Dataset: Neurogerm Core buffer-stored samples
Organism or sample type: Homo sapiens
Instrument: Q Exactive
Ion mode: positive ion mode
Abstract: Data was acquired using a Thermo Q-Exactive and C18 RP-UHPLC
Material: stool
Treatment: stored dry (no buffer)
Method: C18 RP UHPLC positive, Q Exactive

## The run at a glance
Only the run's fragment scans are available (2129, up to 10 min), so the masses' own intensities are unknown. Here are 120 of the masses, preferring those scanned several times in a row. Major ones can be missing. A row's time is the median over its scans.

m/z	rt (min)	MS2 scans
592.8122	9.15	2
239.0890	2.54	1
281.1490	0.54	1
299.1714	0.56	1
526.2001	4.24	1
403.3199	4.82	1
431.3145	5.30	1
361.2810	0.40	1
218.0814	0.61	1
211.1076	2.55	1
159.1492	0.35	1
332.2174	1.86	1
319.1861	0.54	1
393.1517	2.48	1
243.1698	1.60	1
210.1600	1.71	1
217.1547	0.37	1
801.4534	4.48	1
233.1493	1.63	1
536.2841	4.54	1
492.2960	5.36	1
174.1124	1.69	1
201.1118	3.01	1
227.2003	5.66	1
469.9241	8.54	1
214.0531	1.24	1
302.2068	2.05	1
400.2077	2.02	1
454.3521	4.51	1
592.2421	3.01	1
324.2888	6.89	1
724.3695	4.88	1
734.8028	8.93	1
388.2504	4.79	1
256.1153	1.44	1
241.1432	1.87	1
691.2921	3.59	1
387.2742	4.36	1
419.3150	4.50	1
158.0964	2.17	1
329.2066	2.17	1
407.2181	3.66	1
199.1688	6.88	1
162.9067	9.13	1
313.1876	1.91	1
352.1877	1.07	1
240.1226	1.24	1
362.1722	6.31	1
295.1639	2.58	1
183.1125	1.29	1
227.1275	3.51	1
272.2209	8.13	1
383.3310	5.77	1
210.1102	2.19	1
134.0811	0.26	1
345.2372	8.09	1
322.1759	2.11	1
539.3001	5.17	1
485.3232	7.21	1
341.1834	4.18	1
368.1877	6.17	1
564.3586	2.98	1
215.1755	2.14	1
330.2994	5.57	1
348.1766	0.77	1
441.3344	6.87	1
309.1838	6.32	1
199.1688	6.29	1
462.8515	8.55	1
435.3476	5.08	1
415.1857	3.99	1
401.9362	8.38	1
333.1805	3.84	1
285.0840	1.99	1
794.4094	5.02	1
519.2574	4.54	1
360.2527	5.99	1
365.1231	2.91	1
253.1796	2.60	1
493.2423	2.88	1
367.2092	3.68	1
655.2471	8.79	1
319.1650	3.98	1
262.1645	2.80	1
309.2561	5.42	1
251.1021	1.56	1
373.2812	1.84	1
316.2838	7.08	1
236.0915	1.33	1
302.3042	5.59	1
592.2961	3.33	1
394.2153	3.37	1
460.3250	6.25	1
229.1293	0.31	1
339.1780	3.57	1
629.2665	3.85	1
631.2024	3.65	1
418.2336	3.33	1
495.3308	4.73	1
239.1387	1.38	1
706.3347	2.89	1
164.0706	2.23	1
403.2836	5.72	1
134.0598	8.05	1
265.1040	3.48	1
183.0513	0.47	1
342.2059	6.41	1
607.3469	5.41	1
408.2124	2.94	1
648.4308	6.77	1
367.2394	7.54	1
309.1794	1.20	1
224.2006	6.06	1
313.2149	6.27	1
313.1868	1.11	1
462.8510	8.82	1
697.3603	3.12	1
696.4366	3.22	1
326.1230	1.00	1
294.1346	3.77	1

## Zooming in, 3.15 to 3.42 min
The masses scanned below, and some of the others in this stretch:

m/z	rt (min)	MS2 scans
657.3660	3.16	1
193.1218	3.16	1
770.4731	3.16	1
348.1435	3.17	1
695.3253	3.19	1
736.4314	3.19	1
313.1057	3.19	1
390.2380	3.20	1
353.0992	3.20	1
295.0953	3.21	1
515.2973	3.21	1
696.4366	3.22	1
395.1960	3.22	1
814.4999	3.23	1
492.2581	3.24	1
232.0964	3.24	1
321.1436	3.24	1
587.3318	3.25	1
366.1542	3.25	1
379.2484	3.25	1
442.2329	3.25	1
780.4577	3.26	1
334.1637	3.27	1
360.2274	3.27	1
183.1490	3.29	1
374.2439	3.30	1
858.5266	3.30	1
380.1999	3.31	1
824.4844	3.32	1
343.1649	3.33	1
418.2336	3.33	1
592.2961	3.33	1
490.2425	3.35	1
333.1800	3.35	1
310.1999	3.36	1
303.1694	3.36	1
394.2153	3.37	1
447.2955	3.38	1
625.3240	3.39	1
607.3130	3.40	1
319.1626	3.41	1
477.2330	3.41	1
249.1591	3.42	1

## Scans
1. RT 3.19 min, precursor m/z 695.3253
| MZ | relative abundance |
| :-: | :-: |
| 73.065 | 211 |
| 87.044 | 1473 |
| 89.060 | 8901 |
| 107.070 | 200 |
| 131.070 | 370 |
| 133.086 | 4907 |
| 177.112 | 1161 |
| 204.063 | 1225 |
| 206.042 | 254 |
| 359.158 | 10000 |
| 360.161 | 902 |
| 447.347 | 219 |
Small ions: 133.086 C6H13O3+, 89.060 C4H9O2+, 87.044 C4H7O2+. Commonly read as 133.086 (polyethylene glycol unit), 89.060 (polyethylene glycol unit), though other structures fit. Formula: undetermined. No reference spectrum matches.

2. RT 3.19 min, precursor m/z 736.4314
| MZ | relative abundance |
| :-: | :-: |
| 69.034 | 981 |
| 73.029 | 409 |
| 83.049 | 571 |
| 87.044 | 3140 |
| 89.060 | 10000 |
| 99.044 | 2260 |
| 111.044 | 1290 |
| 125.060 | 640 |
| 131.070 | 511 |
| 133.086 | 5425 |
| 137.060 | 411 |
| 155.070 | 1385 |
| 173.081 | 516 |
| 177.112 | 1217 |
C32H66NO17+; most likely C32H62O17 as [M+NH4]+. No structure assigned.
Ranked candidates for C32H62O17 [M+NH4]+:
- 0.12 OCCOCCOCCOCCOCCOCCOCCOC1COC2C(OCCOCCOCCOCCOCCOCCO)COC12 (in silico)
- 0.88 not listed

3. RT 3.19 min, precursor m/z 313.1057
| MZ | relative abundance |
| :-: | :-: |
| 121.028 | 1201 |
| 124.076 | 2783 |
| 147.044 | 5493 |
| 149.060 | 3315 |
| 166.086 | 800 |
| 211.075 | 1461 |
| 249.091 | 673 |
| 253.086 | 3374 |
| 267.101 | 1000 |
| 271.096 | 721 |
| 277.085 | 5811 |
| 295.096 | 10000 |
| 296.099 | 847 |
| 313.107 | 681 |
C18H17O5+; most likely C18H16O5 as [M+H]+. No structure assigned.

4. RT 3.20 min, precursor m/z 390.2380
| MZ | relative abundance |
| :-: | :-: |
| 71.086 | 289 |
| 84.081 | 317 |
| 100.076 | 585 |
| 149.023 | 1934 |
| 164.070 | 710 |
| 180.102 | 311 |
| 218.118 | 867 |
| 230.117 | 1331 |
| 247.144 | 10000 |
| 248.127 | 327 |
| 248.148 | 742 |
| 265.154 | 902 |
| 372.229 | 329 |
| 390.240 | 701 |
Best ion formula, uncertain: C21H32N3O4+. Another ion of the same compound would help confirm this.

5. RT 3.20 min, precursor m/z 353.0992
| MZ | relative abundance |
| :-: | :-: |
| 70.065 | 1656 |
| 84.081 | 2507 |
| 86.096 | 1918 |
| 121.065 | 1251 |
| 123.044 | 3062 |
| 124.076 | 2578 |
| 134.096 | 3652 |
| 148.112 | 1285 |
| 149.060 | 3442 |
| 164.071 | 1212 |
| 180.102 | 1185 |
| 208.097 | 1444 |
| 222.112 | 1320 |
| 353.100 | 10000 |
Small ions: 134.096 C9H12N+, 124.076 C7H10NO+, 123.044 C7H7O2+, 86.096 C5H12N+, 84.081 C5H10N+. Commonly read as 86.096 (leucine or isoleucine immonium), 84.081 (lysine or pipecolate immonium), though other structures fit. Formula candidates: C15H17N2O8+ 0.09. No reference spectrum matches.

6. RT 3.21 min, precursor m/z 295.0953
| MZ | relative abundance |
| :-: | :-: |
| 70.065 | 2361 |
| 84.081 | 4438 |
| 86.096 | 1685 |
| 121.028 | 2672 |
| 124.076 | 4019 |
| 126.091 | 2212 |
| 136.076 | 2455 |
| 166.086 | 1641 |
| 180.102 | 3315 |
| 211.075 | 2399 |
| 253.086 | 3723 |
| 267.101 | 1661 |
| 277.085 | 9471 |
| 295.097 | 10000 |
Elutes with scan 3, and the two masses fit one molecule, C18H16O5, as [M+H]+ there and [M+H-H2O]+ here. Going by this scan only: Precursor loses H2O to 277.085, CO to 267.101, C2H2O to 253.086. Best ion formula, uncertain: C13H16ClN4O2+.

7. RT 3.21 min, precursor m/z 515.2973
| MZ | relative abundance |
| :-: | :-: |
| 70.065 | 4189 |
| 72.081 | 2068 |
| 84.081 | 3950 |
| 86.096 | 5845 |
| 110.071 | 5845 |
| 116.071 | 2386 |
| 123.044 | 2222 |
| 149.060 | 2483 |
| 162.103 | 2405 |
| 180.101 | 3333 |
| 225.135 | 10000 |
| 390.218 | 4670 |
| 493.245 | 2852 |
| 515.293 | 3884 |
Small ions: 116.071 C5H10NO2+, 110.071 C5H8N3+, 86.096 C5H12N+, 84.081 C5H10N+, 70.065 C4H8N+. Commonly read as 110.071 (histidine immonium), 86.096 (leucine or isoleucine immonium), 84.081 (lysine or pipecolate immonium), though other structures fit. Formula: undetermined. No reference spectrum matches.

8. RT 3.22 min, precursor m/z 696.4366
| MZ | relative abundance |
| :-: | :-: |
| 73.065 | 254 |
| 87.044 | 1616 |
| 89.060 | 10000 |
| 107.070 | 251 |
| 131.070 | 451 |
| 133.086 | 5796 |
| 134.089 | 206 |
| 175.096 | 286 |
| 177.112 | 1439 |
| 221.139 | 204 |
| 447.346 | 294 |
Likely HO-PEG15-OH, OCCOCCOCCOCCOCCOCCOCCOCCOCCOCCOCCOCCOCCOCCOCCO (C30H62O16, [M+NH4]+). Likely class: Organooxygen compounds.
Ranked candidates for C30H62O16 [M+NH4]+:
- 0.89 HO-PEG15-OH, OCCOCCOCCOCCOCCOCCOCCOCCOCCOCCOCCOCCOCCOCCOCCO
- 0.11 not listed

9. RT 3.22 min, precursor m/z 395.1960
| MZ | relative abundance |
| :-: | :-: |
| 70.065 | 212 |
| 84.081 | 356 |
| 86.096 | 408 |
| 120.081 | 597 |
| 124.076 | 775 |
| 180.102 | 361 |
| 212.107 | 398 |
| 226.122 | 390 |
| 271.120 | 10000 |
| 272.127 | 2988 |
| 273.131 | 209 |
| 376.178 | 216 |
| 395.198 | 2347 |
Best ion formula, uncertain: C23H27N2O4+.

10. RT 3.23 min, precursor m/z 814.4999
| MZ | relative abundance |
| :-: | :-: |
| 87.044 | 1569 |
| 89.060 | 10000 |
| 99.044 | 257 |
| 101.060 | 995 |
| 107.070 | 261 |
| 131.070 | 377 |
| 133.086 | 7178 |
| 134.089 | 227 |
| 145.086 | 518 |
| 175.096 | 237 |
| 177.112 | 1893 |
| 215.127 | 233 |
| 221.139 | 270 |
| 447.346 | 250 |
C35H76NO19+; most likely C35H72O19 as [M+NH4]+. No structure assigned.
Ranked candidates for C35H72O19 [M+NH4]+:
- 0.08 OCCOCCOCCOCCOCCOCCOCCOCCOCCOCCOCCOCCOCCOCCOCCOCCOCC(O)CO (in silico)
- 0.05 OCCOCCOCCOCCOCC(COCCOCCOCCO)(COCCOCCOCCOCCO)COCCOCCOCCOCCO
- 0.87 not listed

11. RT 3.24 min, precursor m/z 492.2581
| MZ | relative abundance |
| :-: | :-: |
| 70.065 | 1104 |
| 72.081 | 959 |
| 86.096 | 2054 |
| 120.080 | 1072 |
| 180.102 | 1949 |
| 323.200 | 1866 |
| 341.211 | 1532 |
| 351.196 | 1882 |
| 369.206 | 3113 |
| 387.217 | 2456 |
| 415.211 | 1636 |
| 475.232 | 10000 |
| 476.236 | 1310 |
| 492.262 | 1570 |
Ion formula C26H38NO8+; adduct and structure open.

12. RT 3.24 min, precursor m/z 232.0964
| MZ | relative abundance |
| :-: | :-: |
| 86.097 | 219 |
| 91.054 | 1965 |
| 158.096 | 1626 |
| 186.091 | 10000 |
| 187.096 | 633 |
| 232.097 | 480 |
C13H14NO3+; most likely C13H13NO3 as [M+H]+. No structure assigned.

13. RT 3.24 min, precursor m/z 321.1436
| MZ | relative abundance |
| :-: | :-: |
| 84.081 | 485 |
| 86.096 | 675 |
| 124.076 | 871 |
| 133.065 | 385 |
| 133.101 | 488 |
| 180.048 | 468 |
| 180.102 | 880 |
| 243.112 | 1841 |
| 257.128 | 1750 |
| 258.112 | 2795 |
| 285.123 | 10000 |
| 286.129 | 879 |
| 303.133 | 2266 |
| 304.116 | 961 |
C16H21N2O5+; most likely C16H20N2O5 as [M+H]+. No structure assigned.

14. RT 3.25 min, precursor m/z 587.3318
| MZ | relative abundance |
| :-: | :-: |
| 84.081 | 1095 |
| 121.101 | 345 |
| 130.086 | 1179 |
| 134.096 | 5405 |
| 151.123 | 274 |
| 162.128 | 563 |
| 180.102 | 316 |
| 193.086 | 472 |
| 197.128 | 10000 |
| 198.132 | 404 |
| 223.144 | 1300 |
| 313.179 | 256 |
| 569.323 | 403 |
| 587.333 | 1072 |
Small ions: 162.128 C11H16N+, 134.096 C9H12N+, 130.086 C6H12NO2+, 84.081 C5H10N+. Formula candidates: C32H47N2O8+ 0.60. Top candidate: [M+H]+ of C32H46N2O8. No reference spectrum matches.

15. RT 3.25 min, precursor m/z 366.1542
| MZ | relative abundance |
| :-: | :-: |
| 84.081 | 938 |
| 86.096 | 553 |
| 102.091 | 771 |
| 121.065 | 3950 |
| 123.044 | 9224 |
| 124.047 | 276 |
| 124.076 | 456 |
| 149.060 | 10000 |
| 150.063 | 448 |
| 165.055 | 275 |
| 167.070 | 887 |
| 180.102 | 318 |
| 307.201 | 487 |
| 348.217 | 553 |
C18H24NO7+; most likely C18H20O7 as [M+NH4]+. No structure assigned.

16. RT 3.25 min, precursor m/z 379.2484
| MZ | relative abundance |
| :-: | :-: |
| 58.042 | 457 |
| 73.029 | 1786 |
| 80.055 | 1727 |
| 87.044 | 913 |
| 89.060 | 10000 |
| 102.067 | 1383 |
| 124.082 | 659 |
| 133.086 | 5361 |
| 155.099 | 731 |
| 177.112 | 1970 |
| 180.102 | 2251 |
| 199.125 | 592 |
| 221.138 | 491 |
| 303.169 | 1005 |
Best ion formula, uncertain: C22H35O5+.

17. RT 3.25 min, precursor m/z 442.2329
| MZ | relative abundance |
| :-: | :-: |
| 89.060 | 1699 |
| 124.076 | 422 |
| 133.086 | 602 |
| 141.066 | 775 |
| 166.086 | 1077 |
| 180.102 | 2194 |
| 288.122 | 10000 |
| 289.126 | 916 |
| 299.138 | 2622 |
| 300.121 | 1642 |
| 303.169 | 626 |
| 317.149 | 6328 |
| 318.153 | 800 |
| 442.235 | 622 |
[M+H]+ of C24H31N3O5; a weak lead is Tyr-Phe-Leu, CC(C)CC(NC(=O)C(Cc1ccccc1)NC(=O)C(N)Cc1ccc(O)cc1)C(=O)O or something close to it. This scan alone may not settle the call.
Ranked candidates for C24H31N3O5 [M+H]+:
- 0.08 Tyr-Phe-Leu, CC(C)CC(NC(=O)C(Cc1ccccc1)NC(=O)C(N)Cc1ccc(O)cc1)C(=O)O
- 0.08 Tyr-Leu-Phe, CC(C)CC(NC(=O)C(N)Cc1ccc(O)cc1)C(=O)NC(Cc1ccccc1)C(=O)O
- 0.06 Phe-Tyr-Leu, CC(C)CC(NC(=O)C(Cc1ccc(O)cc1)NC(=O)C(N)Cc1ccccc1)C(=O)O
- 0.04 Leu-Tyr-Phe, CC(C)CC(N)C(=O)NC(Cc1ccc(O)cc1)C(=O)NC(Cc1ccccc1)C(=O)O
- 0.74 not listed

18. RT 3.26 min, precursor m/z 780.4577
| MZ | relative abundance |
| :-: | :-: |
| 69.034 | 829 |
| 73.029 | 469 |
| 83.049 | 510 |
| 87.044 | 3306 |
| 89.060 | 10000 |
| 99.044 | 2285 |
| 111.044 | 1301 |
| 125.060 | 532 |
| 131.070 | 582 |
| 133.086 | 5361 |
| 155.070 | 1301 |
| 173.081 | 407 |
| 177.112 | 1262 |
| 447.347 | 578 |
Small ions: 155.070 C8H11O3+, 133.086 C6H13O3+, 99.044 C5H7O2+, 89.060 C4H9O2+, 87.044 C4H7O2+. Commonly read as 133.086 (polyethylene glycol unit), 89.060 (polyethylene glycol unit), though other structures fit. Formula: undetermined. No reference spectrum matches.

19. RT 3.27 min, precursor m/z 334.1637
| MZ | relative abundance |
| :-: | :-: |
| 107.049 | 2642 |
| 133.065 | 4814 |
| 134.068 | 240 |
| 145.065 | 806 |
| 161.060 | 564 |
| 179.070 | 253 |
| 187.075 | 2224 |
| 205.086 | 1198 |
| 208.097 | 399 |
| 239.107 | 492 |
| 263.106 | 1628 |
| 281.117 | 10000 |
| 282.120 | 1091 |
C18H24NO5+; most likely C18H20O5 as [M+NH4]+. No structure assigned.

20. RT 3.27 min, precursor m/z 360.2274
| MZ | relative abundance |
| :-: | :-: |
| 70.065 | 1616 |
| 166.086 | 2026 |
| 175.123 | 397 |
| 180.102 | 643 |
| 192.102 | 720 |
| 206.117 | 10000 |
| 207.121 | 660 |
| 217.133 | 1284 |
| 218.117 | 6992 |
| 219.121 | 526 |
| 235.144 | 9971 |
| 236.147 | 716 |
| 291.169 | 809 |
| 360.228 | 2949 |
Best ion formula, uncertain: C20H30N3O3+.

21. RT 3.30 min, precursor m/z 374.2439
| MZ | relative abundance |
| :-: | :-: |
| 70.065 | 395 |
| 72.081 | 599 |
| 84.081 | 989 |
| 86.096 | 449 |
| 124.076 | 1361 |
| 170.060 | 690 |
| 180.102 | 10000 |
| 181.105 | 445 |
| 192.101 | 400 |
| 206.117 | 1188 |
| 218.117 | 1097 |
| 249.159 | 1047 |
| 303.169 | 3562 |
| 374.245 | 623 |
C21H32N3O3+; most likely C21H31N3O3 as [M+H]+. No structure assigned. This scan alone may not settle the call.

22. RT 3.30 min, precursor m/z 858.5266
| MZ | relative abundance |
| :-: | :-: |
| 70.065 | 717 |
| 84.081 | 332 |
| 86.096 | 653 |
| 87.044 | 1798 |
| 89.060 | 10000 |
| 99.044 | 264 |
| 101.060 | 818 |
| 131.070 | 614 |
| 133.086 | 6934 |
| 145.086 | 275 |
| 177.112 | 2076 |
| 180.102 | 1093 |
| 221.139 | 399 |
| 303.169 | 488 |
Best ion formula, uncertain: C37H80NO20+.

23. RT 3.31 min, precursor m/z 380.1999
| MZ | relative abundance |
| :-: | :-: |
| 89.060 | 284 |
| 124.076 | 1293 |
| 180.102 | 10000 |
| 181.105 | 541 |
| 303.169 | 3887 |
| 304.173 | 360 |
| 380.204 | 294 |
Formula candidates: C19H30N3O3S+ 0.59. Top candidate: [M+H]+ of C19H29N3O3S. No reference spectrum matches.

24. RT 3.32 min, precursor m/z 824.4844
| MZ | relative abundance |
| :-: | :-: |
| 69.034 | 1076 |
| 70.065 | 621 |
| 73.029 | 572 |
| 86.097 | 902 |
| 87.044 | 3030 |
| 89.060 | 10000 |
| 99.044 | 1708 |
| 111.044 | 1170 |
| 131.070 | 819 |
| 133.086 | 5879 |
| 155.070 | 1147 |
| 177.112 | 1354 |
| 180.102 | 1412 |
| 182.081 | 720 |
Best ion formula, uncertain: C36H74NO19+.
Ranked candidates for C36H70O19 [M+NH4]+:
- 0.09 OCCOCCOCCOCCOCCOCCOCCOCCOC1COC2C(OCCOCCOCCOCCOCCOCCOCCO)COC12 (in silico)
- 0.03 OCCOCCOCCOCCOCCOCCOCCOCCOCCOC1COC2C(OCCOCCOCCOCCOCCOCCO)COC12 (in silico)
- 0.88 not listed

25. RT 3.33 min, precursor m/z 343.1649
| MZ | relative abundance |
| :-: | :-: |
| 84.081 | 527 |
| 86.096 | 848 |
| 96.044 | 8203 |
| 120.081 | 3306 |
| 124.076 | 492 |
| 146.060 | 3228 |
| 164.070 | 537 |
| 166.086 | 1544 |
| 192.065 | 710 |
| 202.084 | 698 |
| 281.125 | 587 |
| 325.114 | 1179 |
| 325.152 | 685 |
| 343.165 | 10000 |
Ion formula C19H23N2O4+; adduct and structure open. Likely class: Carboxylic acids and derivatives.

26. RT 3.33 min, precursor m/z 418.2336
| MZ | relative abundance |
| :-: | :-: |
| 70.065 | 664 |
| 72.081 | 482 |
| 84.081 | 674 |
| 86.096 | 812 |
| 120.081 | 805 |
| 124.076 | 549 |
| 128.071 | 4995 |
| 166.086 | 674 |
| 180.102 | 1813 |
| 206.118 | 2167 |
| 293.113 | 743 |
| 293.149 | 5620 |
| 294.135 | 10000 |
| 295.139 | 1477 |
Small ions: 128.071 C6H10NO2+, 120.081 C8H10N+, 86.096 C5H12N+, 84.081 C5H10N+, 70.065 C4H8N+. Formula candidates: C22H32N3O5+ 0.28. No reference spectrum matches.

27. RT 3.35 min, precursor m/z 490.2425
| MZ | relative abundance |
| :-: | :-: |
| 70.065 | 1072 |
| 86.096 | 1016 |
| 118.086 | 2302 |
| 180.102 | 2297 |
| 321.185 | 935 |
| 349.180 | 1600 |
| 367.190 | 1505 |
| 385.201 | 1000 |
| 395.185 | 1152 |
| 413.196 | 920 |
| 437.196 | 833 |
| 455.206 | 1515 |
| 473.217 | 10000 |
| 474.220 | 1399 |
Ion formula C26H36NO8+; adduct and structure open.

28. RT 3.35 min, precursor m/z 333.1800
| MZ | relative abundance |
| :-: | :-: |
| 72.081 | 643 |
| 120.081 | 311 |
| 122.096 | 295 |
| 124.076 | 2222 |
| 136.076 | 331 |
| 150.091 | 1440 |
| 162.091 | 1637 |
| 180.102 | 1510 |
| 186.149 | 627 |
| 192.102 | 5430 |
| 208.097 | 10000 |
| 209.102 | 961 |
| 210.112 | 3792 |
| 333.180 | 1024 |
Small ions: 150.091 C9H12NO+, 124.076 C7H10NO+, 72.081 C4H10N+. Formula candidates: C18H25N2O4+ 0.58. Top candidate: [M+H]+ of C18H24N2O4. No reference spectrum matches.

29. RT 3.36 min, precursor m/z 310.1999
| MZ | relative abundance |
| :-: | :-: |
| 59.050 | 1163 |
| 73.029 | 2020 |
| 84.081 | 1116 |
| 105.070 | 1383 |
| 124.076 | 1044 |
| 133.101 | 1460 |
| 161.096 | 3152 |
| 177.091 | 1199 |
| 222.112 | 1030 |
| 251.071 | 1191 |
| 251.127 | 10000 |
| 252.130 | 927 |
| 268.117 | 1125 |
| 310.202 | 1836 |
Precursor loses C3H9N to 251.127. C17H28NO4+; most likely C17H28NO4 as [M]+. No structure assigned.

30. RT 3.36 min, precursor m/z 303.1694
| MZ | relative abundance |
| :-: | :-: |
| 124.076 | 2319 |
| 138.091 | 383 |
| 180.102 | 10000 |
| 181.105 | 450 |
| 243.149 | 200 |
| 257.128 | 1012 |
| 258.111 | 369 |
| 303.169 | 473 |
Precursor loses C2H6O to 257.128. Best ion formula, uncertain: C17H23N2O3+.

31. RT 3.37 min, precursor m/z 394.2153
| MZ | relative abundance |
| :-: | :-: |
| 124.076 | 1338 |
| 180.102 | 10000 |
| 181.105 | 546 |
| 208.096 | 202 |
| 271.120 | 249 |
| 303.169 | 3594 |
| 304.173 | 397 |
Formula candidates: C20H32N3O3S+ 0.59. Top candidate: [M+H]+ of C20H31N3O3S. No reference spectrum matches.

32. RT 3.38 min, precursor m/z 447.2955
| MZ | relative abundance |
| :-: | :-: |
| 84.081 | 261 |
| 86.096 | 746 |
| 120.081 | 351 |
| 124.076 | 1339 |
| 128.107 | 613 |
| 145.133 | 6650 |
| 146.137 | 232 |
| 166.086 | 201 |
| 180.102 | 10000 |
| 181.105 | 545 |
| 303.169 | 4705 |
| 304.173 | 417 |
Small ions: 145.133 C7H17N2O+, 128.107 C7H14NO+, 124.076 C7H10NO+, 86.096 C5H12N+. Formula candidates: C24H39N4O4+ 0.22. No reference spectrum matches.

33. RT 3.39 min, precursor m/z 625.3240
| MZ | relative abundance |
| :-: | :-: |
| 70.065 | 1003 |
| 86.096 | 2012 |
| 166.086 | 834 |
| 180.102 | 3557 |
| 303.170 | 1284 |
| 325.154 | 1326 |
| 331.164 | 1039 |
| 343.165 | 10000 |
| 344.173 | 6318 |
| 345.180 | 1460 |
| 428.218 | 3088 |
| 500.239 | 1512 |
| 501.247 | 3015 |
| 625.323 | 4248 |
Small ions: 86.096 C5H12N+, 70.065 C4H8N+. Commonly read as 86.096 (leucine or isoleucine immonium), though other structures fit. Formula: undetermined. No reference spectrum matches.

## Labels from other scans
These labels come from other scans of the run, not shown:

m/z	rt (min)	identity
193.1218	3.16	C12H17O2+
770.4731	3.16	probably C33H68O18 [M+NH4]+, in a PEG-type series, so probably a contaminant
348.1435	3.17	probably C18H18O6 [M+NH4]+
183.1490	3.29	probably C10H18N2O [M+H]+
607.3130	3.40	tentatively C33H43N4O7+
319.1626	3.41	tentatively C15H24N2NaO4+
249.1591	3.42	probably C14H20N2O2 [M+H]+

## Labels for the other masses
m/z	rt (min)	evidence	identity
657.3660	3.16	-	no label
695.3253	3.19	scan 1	no label
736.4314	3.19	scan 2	probably C32H62O17 [M+NH4]+, in a PEG-type series, so probably a contaminant
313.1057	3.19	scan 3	probably C18H16O5 [M+H]+
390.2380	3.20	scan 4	tentatively C21H32N3O4+
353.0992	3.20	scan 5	no label
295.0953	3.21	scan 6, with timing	tentatively C13H16ClN4O2+, though it may just be [M+H-H2O]+ of the molecule that gives 313.1057 (C18H16O5)
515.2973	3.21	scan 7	no label
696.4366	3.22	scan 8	likely HO-PEG15-OH, C30H62O16 [M+NH4]+, usually a lab contaminant
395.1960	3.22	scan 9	tentatively C23H27N2O4+
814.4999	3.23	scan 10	probably C35H72O19 [M+NH4]+, in a PEG-type series, so probably a contaminant
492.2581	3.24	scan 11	C26H38NO8+
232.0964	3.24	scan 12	probably C13H13NO3 [M+H]+
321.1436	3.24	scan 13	probably C16H20N2O5 [M+H]+
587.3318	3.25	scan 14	no label
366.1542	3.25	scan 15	probably C18H20O7 [M+NH4]+
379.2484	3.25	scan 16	tentatively C22H35O5+
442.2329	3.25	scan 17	tentatively Tyr-Phe-Leu or an isomer, C24H31N3O5 [M+H]+
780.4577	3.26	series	probably a PEG-type polymer or detergent, one of a series with steps of C2H4O
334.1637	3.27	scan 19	probably C18H20O5 [M+NH4]+
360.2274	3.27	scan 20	tentatively C20H30N3O3+
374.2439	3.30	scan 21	probably C21H31N3O3 [M+H]+
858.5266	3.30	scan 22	tentatively C37H80NO20+, in a PEG-type series, so probably a contaminant
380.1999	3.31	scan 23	no label
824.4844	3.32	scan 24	tentatively C36H74NO19+, in a PEG-type series, so probably a contaminant
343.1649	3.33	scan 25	C19H23N2O4+
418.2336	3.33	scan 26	no label
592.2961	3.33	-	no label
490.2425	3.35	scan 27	C26H36NO8+
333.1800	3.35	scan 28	no label
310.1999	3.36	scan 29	probably C17H28NO4 [M]+
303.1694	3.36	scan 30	tentatively C17H23N2O3+
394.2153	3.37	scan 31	no label
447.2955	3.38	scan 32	no label
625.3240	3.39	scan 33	no label
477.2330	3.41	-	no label